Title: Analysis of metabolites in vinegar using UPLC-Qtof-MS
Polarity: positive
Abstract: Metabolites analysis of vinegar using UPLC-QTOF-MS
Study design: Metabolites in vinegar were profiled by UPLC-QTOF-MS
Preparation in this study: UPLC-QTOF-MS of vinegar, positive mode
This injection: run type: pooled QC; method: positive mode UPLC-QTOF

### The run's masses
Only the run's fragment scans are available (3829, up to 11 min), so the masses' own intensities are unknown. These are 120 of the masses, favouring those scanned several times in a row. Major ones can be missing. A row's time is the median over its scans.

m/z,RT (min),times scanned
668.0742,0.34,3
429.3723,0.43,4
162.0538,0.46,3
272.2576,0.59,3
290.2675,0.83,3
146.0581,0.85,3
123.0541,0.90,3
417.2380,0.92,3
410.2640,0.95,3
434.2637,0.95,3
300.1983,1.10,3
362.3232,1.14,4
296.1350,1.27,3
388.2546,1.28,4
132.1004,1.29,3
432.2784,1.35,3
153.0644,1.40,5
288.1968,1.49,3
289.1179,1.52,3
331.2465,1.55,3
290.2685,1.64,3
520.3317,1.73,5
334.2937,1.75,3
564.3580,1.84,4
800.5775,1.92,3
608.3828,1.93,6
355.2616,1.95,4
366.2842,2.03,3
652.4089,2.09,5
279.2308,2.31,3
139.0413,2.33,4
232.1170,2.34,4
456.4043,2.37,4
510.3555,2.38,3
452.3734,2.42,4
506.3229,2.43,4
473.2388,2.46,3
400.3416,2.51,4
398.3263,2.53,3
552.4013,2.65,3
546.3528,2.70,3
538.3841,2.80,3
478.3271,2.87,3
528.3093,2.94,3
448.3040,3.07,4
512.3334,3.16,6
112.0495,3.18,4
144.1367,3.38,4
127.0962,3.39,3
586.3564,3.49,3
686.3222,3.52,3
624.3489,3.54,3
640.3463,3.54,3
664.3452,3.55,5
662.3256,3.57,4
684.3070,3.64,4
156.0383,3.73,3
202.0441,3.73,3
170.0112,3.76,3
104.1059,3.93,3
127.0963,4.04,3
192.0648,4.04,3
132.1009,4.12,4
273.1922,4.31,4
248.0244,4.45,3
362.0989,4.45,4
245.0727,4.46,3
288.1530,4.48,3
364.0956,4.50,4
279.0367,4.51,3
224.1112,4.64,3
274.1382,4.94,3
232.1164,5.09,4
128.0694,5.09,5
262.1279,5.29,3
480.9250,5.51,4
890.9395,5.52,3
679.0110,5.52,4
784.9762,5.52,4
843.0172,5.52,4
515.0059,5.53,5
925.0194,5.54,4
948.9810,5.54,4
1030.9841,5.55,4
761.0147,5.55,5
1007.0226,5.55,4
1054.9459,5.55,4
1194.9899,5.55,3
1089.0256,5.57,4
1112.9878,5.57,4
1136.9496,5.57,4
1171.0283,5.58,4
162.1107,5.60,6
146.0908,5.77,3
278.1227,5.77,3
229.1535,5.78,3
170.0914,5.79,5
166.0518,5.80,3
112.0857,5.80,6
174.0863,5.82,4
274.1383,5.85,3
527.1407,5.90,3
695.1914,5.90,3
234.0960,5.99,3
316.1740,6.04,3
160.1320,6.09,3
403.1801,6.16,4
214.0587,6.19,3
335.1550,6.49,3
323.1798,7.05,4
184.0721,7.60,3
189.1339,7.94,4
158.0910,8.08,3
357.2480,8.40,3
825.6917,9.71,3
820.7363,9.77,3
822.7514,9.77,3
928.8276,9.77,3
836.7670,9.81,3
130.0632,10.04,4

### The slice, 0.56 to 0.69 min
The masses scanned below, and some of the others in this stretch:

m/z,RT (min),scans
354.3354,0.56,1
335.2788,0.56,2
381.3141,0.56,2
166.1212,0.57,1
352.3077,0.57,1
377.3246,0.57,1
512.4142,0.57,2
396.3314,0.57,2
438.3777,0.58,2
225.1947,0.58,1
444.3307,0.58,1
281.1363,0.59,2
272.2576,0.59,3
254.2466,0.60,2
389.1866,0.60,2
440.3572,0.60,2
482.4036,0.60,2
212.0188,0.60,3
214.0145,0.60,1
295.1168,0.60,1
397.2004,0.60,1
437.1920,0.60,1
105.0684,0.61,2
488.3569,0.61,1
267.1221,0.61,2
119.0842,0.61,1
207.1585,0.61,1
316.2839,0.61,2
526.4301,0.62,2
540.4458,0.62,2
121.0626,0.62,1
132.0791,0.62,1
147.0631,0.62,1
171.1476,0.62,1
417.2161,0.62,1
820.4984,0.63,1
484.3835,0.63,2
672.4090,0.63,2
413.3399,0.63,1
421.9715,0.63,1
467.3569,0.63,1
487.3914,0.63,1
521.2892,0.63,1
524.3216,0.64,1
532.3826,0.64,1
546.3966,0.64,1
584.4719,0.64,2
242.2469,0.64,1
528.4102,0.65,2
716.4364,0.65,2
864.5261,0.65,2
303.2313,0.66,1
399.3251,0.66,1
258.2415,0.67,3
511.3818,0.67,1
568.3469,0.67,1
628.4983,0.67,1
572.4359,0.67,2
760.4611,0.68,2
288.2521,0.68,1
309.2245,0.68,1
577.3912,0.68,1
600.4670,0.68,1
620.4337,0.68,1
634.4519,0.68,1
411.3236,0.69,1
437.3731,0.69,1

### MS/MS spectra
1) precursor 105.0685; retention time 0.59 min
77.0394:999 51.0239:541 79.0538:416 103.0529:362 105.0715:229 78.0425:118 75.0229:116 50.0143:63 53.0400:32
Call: Composition C8H9+; not identified further.
Peaks:
  51.0239 = C4H3+
  77.0394 = C6H5+
  79.0538 = C6H7+

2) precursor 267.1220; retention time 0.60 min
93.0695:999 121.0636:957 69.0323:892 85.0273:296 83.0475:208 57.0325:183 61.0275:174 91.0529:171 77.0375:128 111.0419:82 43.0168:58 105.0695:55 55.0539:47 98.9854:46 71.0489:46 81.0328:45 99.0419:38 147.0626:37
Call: Composition C14H19O5+; not identified further.
Peaks:
  43.0168 = C2H3O+
  55.0539 = C4H7+
  57.0325 = C3H5O+
  61.0275 = C2H5O2+
  69.0323 = C4H5O+
  71.0489 = C4H7O+
  77.0375 = C6H5+
  81.0328 = C5H5O+
  83.0475 = C5H7O+
  85.0273 = C4H5O2+
  91.0529 = C7H7+
  93.0695 = C7H9+
  105.0695 = C8H9+
  111.0419 = C6H7O2+
  121.0636 = C8H9O+
Ranked candidates for C14H20O6 [M+H-H2O]+:
  Cc1ccc(C2OC(CO)C(O)C(C(O)CO)O2)cc1 (0.06)
  Cc1ccc(C2OCC(O)C(C(O)C(O)CO)O2)cc1 (0.06)
  other (0.88)

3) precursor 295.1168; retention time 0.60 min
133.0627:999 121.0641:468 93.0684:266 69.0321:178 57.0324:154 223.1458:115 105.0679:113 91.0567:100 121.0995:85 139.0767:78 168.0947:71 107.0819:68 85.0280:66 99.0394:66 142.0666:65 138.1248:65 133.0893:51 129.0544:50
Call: Composition C15H19O6+; not identified further.
Peaks:
  57.0324 = C3H5O+
  69.0321 = C4H5O+
  85.0280 = C4H5O2+
  93.0684 = C7H9+
  105.0679 = C8H9+
  121.0641 = C8H9O+
  121.0995 = C9H13+
  129.0544 = C6H9O3+
  133.0627 = C9H9O+
  139.0767 = C8H11O2+

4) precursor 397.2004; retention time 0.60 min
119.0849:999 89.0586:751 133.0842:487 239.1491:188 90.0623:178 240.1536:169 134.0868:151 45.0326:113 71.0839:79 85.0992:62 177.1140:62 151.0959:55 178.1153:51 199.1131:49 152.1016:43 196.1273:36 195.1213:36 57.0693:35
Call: Fragments with one fitting formula: 89.0586 C4H9O2+, 85.0992 C6H13+, 71.0839 C5H11+, 45.0326 C2H5O+. Commonly read as 89.0586 (polyethylene glycol unit), though other structures fit.

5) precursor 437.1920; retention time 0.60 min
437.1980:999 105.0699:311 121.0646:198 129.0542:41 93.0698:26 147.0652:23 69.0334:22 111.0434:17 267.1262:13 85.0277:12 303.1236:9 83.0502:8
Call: Candidate ion formulas, none certain: C26H29O6+ 0.42.

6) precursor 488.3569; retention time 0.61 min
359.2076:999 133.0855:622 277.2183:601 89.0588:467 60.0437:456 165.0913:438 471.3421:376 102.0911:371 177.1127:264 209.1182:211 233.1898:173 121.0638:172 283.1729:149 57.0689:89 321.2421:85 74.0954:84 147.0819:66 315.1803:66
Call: Composition C26H50NO7+; not identified further. Likely class: Benzene and substituted derivatives.
Peaks:
  57.0689 = C4H9+
  121.0638 = C8H9O+
  165.0913 = C10H13O2+
  209.1182 = C12H17O3+
  233.1898 = C16H25O+
  283.1729 = C12H27O7+
  315.1803 = C16H27O6+
  359.2076 = C18H31O7+

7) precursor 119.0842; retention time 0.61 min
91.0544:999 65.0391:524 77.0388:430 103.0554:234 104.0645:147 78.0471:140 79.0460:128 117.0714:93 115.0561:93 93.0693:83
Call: Composition C9H11+; not identified further. Likely class: Benzene and substituted derivatives.
Peaks:
  65.0391 = C5H5+
  77.0388 = C6H5+
  91.0544 = C7H7+
  93.0693 = C7H9+
  103.0554 = C8H7+

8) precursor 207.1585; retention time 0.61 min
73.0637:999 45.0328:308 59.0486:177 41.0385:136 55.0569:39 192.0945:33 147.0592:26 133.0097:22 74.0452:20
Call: Ion C10H23O4+, likely [M+H]+ of C10H22O4; structure open. Likely class: Organooxygen compounds.
Peaks:
  41.0385 = C3H5+
  45.0328 = C2H5O+
  59.0486 = C3H7O+
  73.0637 = C4H9O+
Ranked candidates for C10H22O4 [M+H]+:
  COCC(C)OCC(C)OCC(C)O (0.44)
  2-[2-(2-methoxypropoxy)propoxy]propan-1-ol, COC(C)COC(C)COC(C)CO (0.04)
  other (0.52)

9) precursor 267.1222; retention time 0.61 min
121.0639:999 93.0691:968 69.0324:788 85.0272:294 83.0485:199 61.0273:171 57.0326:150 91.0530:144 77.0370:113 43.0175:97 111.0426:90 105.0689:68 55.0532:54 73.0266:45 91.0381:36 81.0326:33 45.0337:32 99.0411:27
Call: Composition C14H19O5+; not identified further.
Peaks:
  43.0175 = C2H3O+
  55.0532 = C4H7+
  57.0326 = C3H5O+
  61.0273 = C2H5O2+
  69.0324 = C4H5O+
  73.0266 = C3H5O2+
  77.0370 = C6H5+
  83.0485 = C5H7O+
  85.0272 = C4H5O2+
  91.0530 = C7H7+
  93.0691 = C7H9+
  105.0689 = C8H9+
  111.0426 = C6H7O2+
  121.0639 = C8H9O+
Ranked candidates for C14H20O6 [M+H-H2O]+:
  Cc1ccc(C2OC(CO)C(O)C(C(O)CO)O2)cc1 (0.06)
  Cc1ccc(C2OCC(O)C(C(O)C(O)CO)O2)cc1 (0.06)
  other (0.88)

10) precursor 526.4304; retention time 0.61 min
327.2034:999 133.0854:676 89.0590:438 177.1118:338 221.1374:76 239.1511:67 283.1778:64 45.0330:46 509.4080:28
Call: Ion C27H60NO8+, likely [M+NH4]+ of C27H56O8; structure open. Likely class: Organooxygen compounds.
Peaks:
  45.0330 = C2H5O+
  327.2034 = C14H31O8+
Ranked candidates for C27H56O8 [M+NH4]+:
  CCCCCCCCCCCCCOCCOCCOCCOCCOCCOCCOCCO (0.19)
  CCCCCCCCCCCC(C)OCCOCCOCCOCCOCCOCCOCCO (in silico) (0.10)
  other (0.71)

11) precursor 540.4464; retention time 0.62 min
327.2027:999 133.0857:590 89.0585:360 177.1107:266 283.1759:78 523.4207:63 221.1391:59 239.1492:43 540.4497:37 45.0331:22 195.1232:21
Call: [M+NH4]+ of C28H58O8; a weak lead is CCCCCCCCCCCCCCOCCOCCOCCOCCOCCOCCOCCO or something close to it. Likely class: Organooxygen compounds.
Peaks:
  239.1492 = C10H23O6+
  283.1759 = C12H27O7+
  327.2027 = C14H31O8+
  523.4207 = C28H59O8+
  540.4497 = C28H62NO8+ precursor

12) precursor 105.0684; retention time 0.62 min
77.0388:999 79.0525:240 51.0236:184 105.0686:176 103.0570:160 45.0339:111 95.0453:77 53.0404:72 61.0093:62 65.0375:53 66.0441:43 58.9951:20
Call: Composition C8H9+; not identified further.
Peaks:
  51.0236 = C4H3+
  65.0375 = C5H5+
  77.0388 = C6H5+
  79.0525 = C6H7+
  105.0686 = C8H9+ precursor

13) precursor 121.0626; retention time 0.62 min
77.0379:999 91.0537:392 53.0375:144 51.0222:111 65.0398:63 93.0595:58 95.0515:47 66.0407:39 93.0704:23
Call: Composition C8H9O+; not identified further.
Peaks:
  51.0222 = C4H3+
  53.0375 = C4H5+
  65.0398 = C5H5+
  77.0379 = C6H5+
  91.0537 = C7H7+

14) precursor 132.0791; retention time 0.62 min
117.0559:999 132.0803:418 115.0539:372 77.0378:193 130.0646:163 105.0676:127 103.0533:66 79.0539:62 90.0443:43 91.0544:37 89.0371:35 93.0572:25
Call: Composition C9H10N+; not identified further.
Peaks:
  77.0378 = C6H5+
  79.0539 = C6H7+
  103.0533 = C8H7+
  105.0676 = C8H9+
  115.0539 = C9H7+
  132.0803 = C9H10N+ precursor

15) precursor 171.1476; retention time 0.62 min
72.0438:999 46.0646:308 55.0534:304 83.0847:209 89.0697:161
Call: Ion C9H19N2O+, likely [M+H]+ of C9H18N2O; structure open. Likely class: Organic carbonic acids and derivatives.
Peaks:
  46.0646 = C2H8N+
  55.0534 = C4H7+
  72.0438 = C3H6NO+
  83.0847 = C6H11+
  89.0697 = C3H9N2O+
Ranked candidates for C9H18N2O [M+H]+:
  3-Cyclohexyl-1,1-dimethylurea, CN(C)C(=O)NC1CCCCC1 (0.38)
  other (0.62)

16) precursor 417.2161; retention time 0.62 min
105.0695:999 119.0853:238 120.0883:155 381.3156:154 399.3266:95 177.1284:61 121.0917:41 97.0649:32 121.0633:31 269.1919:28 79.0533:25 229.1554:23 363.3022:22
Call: Candidate ion formulas, none certain: C26H29N2O3+ 0.10.

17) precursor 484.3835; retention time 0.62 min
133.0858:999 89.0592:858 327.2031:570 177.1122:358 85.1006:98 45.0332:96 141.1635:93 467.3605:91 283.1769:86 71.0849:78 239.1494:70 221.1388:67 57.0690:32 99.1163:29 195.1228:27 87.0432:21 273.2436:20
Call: [M+NH4]+ of C24H50O8; a weak lead is CCCCCCCCCCOCCOCCOCCOCCOCCOCCOCCO or something close to it. Likely class: Organooxygen compounds.
Peaks:
  45.0332 = C2H5O+
  71.0849 = C5H11+
  85.1006 = C6H13+
  89.0592 = C4H9O2+
  133.0858 = C6H13O3+
  141.1635 = C10H21+
  177.1122 = C8H17O4+
  221.1388 = C10H21O5+
  239.1494 = C10H23O6+
  283.1769 = C12H27O7+
  327.2031 = C14H31O8+
  467.3605 = C24H51O8+

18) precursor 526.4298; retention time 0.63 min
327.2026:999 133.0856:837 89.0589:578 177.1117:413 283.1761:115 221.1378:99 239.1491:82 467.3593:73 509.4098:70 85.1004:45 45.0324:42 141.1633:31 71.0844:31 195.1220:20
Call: Ion C27H60NO8+, likely [M+NH4]+ of C27H56O8; structure open. Likely class: Organooxygen compounds.
Peaks:
  45.0324 = C2H5O+
  85.1004 = C6H13+
  239.1491 = C10H23O6+
  327.2026 = C14H31O8+
  467.3593 = C24H51O8+
Ranked candidates for C27H56O8 [M+NH4]+:
  CCCCCCCCCCCCCOCCOCCOCCOCCOCCOCCOCCO (0.19)
  CCCCCCCCCCCC(C)OCCOCCOCCOCCOCCOCCOCCO (in silico) (0.10)
  other (0.71)

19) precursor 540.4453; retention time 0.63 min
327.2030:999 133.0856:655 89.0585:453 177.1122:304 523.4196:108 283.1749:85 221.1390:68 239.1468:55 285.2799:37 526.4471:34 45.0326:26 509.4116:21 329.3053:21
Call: [M+NH4]+ of C28H58O8; a weak lead is CCCCCCCCCCCCCCOCCOCCOCCOCCOCCOCCOCCO or something close to it. Likely class: Organooxygen compounds.
Peaks:
  239.1468 = C10H23O6+
  283.1749 = C12H27O7+
  327.2030 = C14H31O8+
  523.4196 = C28H59O8+

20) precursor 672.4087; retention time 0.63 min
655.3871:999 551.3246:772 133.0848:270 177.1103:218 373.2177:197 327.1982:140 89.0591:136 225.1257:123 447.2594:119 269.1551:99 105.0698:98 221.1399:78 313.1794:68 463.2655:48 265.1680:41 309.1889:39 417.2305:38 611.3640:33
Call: Best ion formula, uncertain: C33H63KNO10+. This ion alone may not settle the call.
Peaks:
  89.0591 = C4H9O2+
  105.0698 = C8H9+
  133.0848 = C6H13O3+
  177.1103 = C8H17O4+
  269.1551 = C18H21O2+
  327.1982 = C14H31O8+
  373.2177 = C19H33O7+
  447.2594 = C22H39O9+
  463.2655 = C21H44KO8+

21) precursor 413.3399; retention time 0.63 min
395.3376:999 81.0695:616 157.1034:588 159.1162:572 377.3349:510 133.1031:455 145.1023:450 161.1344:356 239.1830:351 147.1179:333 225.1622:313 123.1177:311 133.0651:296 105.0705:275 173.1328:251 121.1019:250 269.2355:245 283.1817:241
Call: Best ion formula, uncertain: C28H45O2+. Much of the strong signal is not assigned to this ion.

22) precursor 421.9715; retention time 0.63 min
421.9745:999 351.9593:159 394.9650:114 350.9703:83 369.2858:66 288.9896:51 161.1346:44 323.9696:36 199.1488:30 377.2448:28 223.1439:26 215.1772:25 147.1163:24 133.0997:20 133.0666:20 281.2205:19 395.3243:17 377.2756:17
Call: Best ion formula, uncertain: C15H11Cl2N3NaO4S+.
Peaks:
  394.9650 = C14H10Cl2N2NaO4S+
  421.9745 = C15H11Cl2N3NaO4S+ precursor
Ranked candidates for C15H11Cl2N3O4S [M+Na]+:
  COC(=O)C1(CC(=O)c2ccc(Cl)c(Cl)c2)NC(=S)NC(=O)C1C#N (0.05)
  COC(=O)C1(CC(=O)c2ccc(Cl)cc2Cl)NC(=S)NC(=O)C1C#N (0.04)
  COC(=O)C1(CC(=O)c2cc(Cl)ccc2Cl)NC(=S)NC(=O)C1C#N (0.03)
  other (0.88)

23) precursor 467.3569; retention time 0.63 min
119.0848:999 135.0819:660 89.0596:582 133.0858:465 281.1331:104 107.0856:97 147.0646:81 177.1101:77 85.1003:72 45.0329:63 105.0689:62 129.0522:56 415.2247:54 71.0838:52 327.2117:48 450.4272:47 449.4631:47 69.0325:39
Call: Comes out with scan 17, and the two masses fit one molecule, C24H50O8, as [M+NH4]+ there and [M+H]+ here. So this ion is probably C24H51O8+.
Peaks:
  45.0329 = C2H5O+
  71.0838 = C5H11+
  85.1003 = C6H13+
  89.0596 = C4H9O2+
  105.0689 = C8H9+
  107.0856 = C8H11+
  119.0848 = C9H11+
  129.0522 = C6H9O3+
  133.0858 = C6H13O3+
  147.0646 = C6H11O4+
  177.1101 = C8H17O4+

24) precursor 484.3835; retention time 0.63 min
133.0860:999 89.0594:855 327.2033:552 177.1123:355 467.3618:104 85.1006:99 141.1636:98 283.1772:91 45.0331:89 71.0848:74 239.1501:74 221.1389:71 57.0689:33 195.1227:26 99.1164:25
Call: [M+NH4]+ of C24H50O8; a weak lead is CCCCCCCCCCOCCOCCOCCOCCOCCOCCOCCO or something close to it. Likely class: Organooxygen compounds.
Peaks:
  45.0331 = C2H5O+
  71.0848 = C5H11+
  85.1006 = C6H13+
  89.0594 = C4H9O2+
  133.0860 = C6H13O3+
  141.1636 = C10H21+
  177.1123 = C8H17O4+
  221.1389 = C10H21O5+
  283.1772 = C12H27O7+
  327.2033 = C14H31O8+

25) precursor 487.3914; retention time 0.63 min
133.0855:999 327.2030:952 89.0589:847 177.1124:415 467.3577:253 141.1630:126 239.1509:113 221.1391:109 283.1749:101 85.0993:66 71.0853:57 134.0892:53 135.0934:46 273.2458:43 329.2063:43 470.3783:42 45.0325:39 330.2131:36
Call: Fragments with one fitting formula: 141.1630 C10H21+, 89.0589 C4H9O2+, 85.0993 C6H13+, 71.0853 C5H11+. Commonly read as 89.0589 (polyethylene glycol unit), though other structures fit.

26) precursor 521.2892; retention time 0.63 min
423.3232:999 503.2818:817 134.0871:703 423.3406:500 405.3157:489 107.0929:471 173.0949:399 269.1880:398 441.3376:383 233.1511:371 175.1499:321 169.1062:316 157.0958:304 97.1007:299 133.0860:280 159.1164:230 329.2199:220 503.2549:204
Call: Precursor loses H2O to 503.2818, SO3 to 441.3376. Fragments with one fitting formula: 97.1007 C7H13+.

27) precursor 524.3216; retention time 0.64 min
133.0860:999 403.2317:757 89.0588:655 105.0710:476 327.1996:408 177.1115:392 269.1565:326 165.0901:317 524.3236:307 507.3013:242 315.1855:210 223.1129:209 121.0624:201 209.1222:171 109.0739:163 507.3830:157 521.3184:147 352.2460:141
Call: Candidate ion formulas, none certain: C25H50NO8S+ 0.09. Fragments with one fitting formula: 89.0588 C4H9O2+. Commonly read as 89.0588 (polyethylene glycol unit), though other structures fit.

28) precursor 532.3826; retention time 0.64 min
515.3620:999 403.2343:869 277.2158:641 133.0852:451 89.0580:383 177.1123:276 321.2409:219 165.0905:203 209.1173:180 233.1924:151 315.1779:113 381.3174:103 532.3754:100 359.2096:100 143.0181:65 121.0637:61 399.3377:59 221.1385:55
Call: Composition C28H54NO8+; not identified further. Likely class: Benzene and substituted derivatives.
Peaks:
  121.0637 = C8H9O+
  165.0905 = C10H13O2+
  209.1173 = C12H17O3+
  277.2158 = C18H29O2+
  315.1779 = C16H27O6+
  381.3174 = C27H41O+
  403.2343 = C20H35O8+

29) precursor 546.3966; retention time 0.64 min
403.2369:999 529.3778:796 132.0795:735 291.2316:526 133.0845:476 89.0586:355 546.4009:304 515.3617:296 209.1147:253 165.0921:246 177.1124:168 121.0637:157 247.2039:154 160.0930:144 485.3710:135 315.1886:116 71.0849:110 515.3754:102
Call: Composition C29H56NO8+; not identified further.
Peaks:
  71.0849 = C5H11+
  121.0637 = C8H9O+
  165.0921 = C10H13O2+
  209.1147 = C12H17O3+
  247.2039 = C17H27O+
  291.2316 = C19H31O2+
  515.3617 = C28H51O8+
  546.4009 = C29H56NO8+ precursor

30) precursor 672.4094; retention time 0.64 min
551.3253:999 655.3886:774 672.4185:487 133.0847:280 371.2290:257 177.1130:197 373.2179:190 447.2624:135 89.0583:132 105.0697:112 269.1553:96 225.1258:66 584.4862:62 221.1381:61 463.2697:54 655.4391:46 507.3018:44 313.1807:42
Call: Candidate ion formulas, none certain: C35H64NO7P2+ 0.19. Precursor loses NH3 to 655.3886. Fragments with one fitting formula: 89.0583 C4H9O2+.

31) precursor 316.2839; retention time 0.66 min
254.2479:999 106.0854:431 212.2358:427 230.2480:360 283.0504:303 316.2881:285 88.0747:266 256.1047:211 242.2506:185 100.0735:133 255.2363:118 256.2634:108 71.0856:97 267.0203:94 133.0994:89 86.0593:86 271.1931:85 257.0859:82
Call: [M+H]+ of C18H37NO3; a weak lead is 2-[dodecyl(2-hydroxyethyl)amino]ethyl acetate, CCCCCCCCCCCCN(CCO)CCOC(C)=O or something close to it. A better scan would help confirm this.
Peaks:
  71.0856 = C5H11+
  86.0593 = C4H8NO+
  88.0747 = C4H10NO+
  100.0735 = C5H10NO+
  106.0854 = C4H12NO2+
  133.0994 = C10H13+
  212.2358 = C14H30N+
  230.2480 = C14H32NO+
  254.2479 = C16H32NO+
  256.2634 = C16H34NO+

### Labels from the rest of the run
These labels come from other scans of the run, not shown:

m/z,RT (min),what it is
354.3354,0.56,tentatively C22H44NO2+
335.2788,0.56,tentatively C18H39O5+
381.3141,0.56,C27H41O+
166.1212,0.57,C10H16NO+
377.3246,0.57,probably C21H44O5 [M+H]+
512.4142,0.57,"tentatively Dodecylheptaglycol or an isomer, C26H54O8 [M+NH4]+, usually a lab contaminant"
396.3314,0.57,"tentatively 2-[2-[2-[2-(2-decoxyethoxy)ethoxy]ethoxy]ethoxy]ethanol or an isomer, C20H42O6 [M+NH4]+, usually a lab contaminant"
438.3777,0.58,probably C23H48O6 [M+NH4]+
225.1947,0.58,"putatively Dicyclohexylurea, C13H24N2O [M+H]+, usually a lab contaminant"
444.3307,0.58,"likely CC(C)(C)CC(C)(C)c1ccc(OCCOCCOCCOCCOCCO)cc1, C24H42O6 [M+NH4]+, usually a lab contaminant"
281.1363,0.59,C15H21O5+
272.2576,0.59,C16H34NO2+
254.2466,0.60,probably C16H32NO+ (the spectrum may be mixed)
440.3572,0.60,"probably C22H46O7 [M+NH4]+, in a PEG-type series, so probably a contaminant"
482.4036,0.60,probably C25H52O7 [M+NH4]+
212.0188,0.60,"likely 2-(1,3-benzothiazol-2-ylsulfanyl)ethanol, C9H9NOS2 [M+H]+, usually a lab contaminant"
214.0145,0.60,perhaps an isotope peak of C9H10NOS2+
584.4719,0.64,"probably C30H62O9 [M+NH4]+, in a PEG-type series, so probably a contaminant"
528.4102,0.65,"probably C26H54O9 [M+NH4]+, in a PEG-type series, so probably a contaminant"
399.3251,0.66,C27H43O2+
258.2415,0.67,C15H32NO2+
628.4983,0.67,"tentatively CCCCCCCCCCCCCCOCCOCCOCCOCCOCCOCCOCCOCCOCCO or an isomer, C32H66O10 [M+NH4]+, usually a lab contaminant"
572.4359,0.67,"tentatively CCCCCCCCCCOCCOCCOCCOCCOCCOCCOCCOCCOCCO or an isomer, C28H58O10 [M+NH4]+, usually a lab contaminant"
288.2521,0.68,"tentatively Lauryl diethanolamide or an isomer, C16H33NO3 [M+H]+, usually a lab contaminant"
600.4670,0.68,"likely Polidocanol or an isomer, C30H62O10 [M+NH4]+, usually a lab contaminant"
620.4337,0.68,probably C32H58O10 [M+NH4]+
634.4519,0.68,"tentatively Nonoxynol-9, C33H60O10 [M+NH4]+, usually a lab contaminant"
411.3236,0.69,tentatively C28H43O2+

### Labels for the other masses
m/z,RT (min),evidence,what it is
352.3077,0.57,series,"likely a PEG-type polymer or detergent, one of a series 44.026 Da apart in neutral mass"
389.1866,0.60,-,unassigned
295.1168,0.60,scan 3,C15H19O6+
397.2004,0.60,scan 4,unassigned
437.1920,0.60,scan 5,unassigned
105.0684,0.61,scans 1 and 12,C8H9+
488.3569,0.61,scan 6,C26H50NO7+
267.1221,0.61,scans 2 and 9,C14H19O5+
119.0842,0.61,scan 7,C9H11+
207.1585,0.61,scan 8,probably C10H22O4 [M+H]+
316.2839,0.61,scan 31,"tentatively 2-[dodecyl(2-hydroxyethyl)amino]ethyl acetate or an isomer, C18H37NO3 [M+H]+, usually a lab contaminant"
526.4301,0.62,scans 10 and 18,probably C27H56O8 [M+NH4]+
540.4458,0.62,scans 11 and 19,"tentatively CCCCCCCCCCCCCCOCCOCCOCCOCCOCCOCCOCCO or an isomer, C28H58O8 [M+NH4]+, usually a lab contaminant"
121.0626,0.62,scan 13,C8H9O+
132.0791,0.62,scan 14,C9H10N+
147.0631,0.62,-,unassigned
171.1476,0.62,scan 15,probably C9H18N2O [M+H]+
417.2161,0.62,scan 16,unassigned
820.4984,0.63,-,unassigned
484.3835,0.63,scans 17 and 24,"tentatively CCCCCCCCCCOCCOCCOCCOCCOCCOCCOCCO or an isomer, C24H50O8 [M+NH4]+, usually a lab contaminant"
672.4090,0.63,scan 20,tentatively C33H63KNO10+
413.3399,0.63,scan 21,tentatively C28H45O2+ (the spectrum may be mixed)
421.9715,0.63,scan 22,tentatively C15H11Cl2N3NaO4S+
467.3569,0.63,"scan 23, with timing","probably [M+H]+ of the molecule that gives 484.3835 (tentatively CCCCCCCCCCOCCOCCOCCOCCOCCOCCOCCO or an isomer), usually a lab contaminant"
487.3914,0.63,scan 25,unassigned
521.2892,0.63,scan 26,unassigned
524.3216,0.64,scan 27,unassigned
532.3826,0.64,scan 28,C28H54NO8+
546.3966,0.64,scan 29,C29H56NO8+
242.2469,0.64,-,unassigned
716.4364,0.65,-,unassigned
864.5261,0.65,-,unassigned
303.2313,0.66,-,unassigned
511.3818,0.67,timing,"probably [M+H]+ of the molecule that gives 528.4102 (C26H54O9), in a PEG-type series, so probably a contaminant"
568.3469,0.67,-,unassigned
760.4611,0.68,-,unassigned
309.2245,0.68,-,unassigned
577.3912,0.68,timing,"probably [M+Na]+ of the molecule that gives 572.4359 (tentatively CCCCCCCCCCOCCOCCOCCOCCOCCOCCOCCOCCOCCO or an isomer), usually a lab contaminant"
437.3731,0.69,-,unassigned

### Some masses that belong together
- At 0.63 min, 2 masses probably come from one molecule, tentatively CCCCCCCCCCOCCOCCOCCOCCOCCOCCOCCO or an isomer (C24H50O8), usually a lab contaminant: 484.3835 [M+NH4]+ and 467.3569 [M+H]+.
- At 0.65 min, 2 masses probably come from one molecule, C26H54O9, in a PEG-type series, so probably a contaminant: 528.4102 [M+NH4]+ and 511.3818 [M+H]+.
- At 0.67 min, 2 masses probably come from one molecule, tentatively CCCCCCCCCCOCCOCCOCCOCCOCCOCCOCCOCCOCCO or an isomer (C28H58O10), usually a lab contaminant: 572.4359 [M+NH4]+ and 577.3912 [M+Na]+.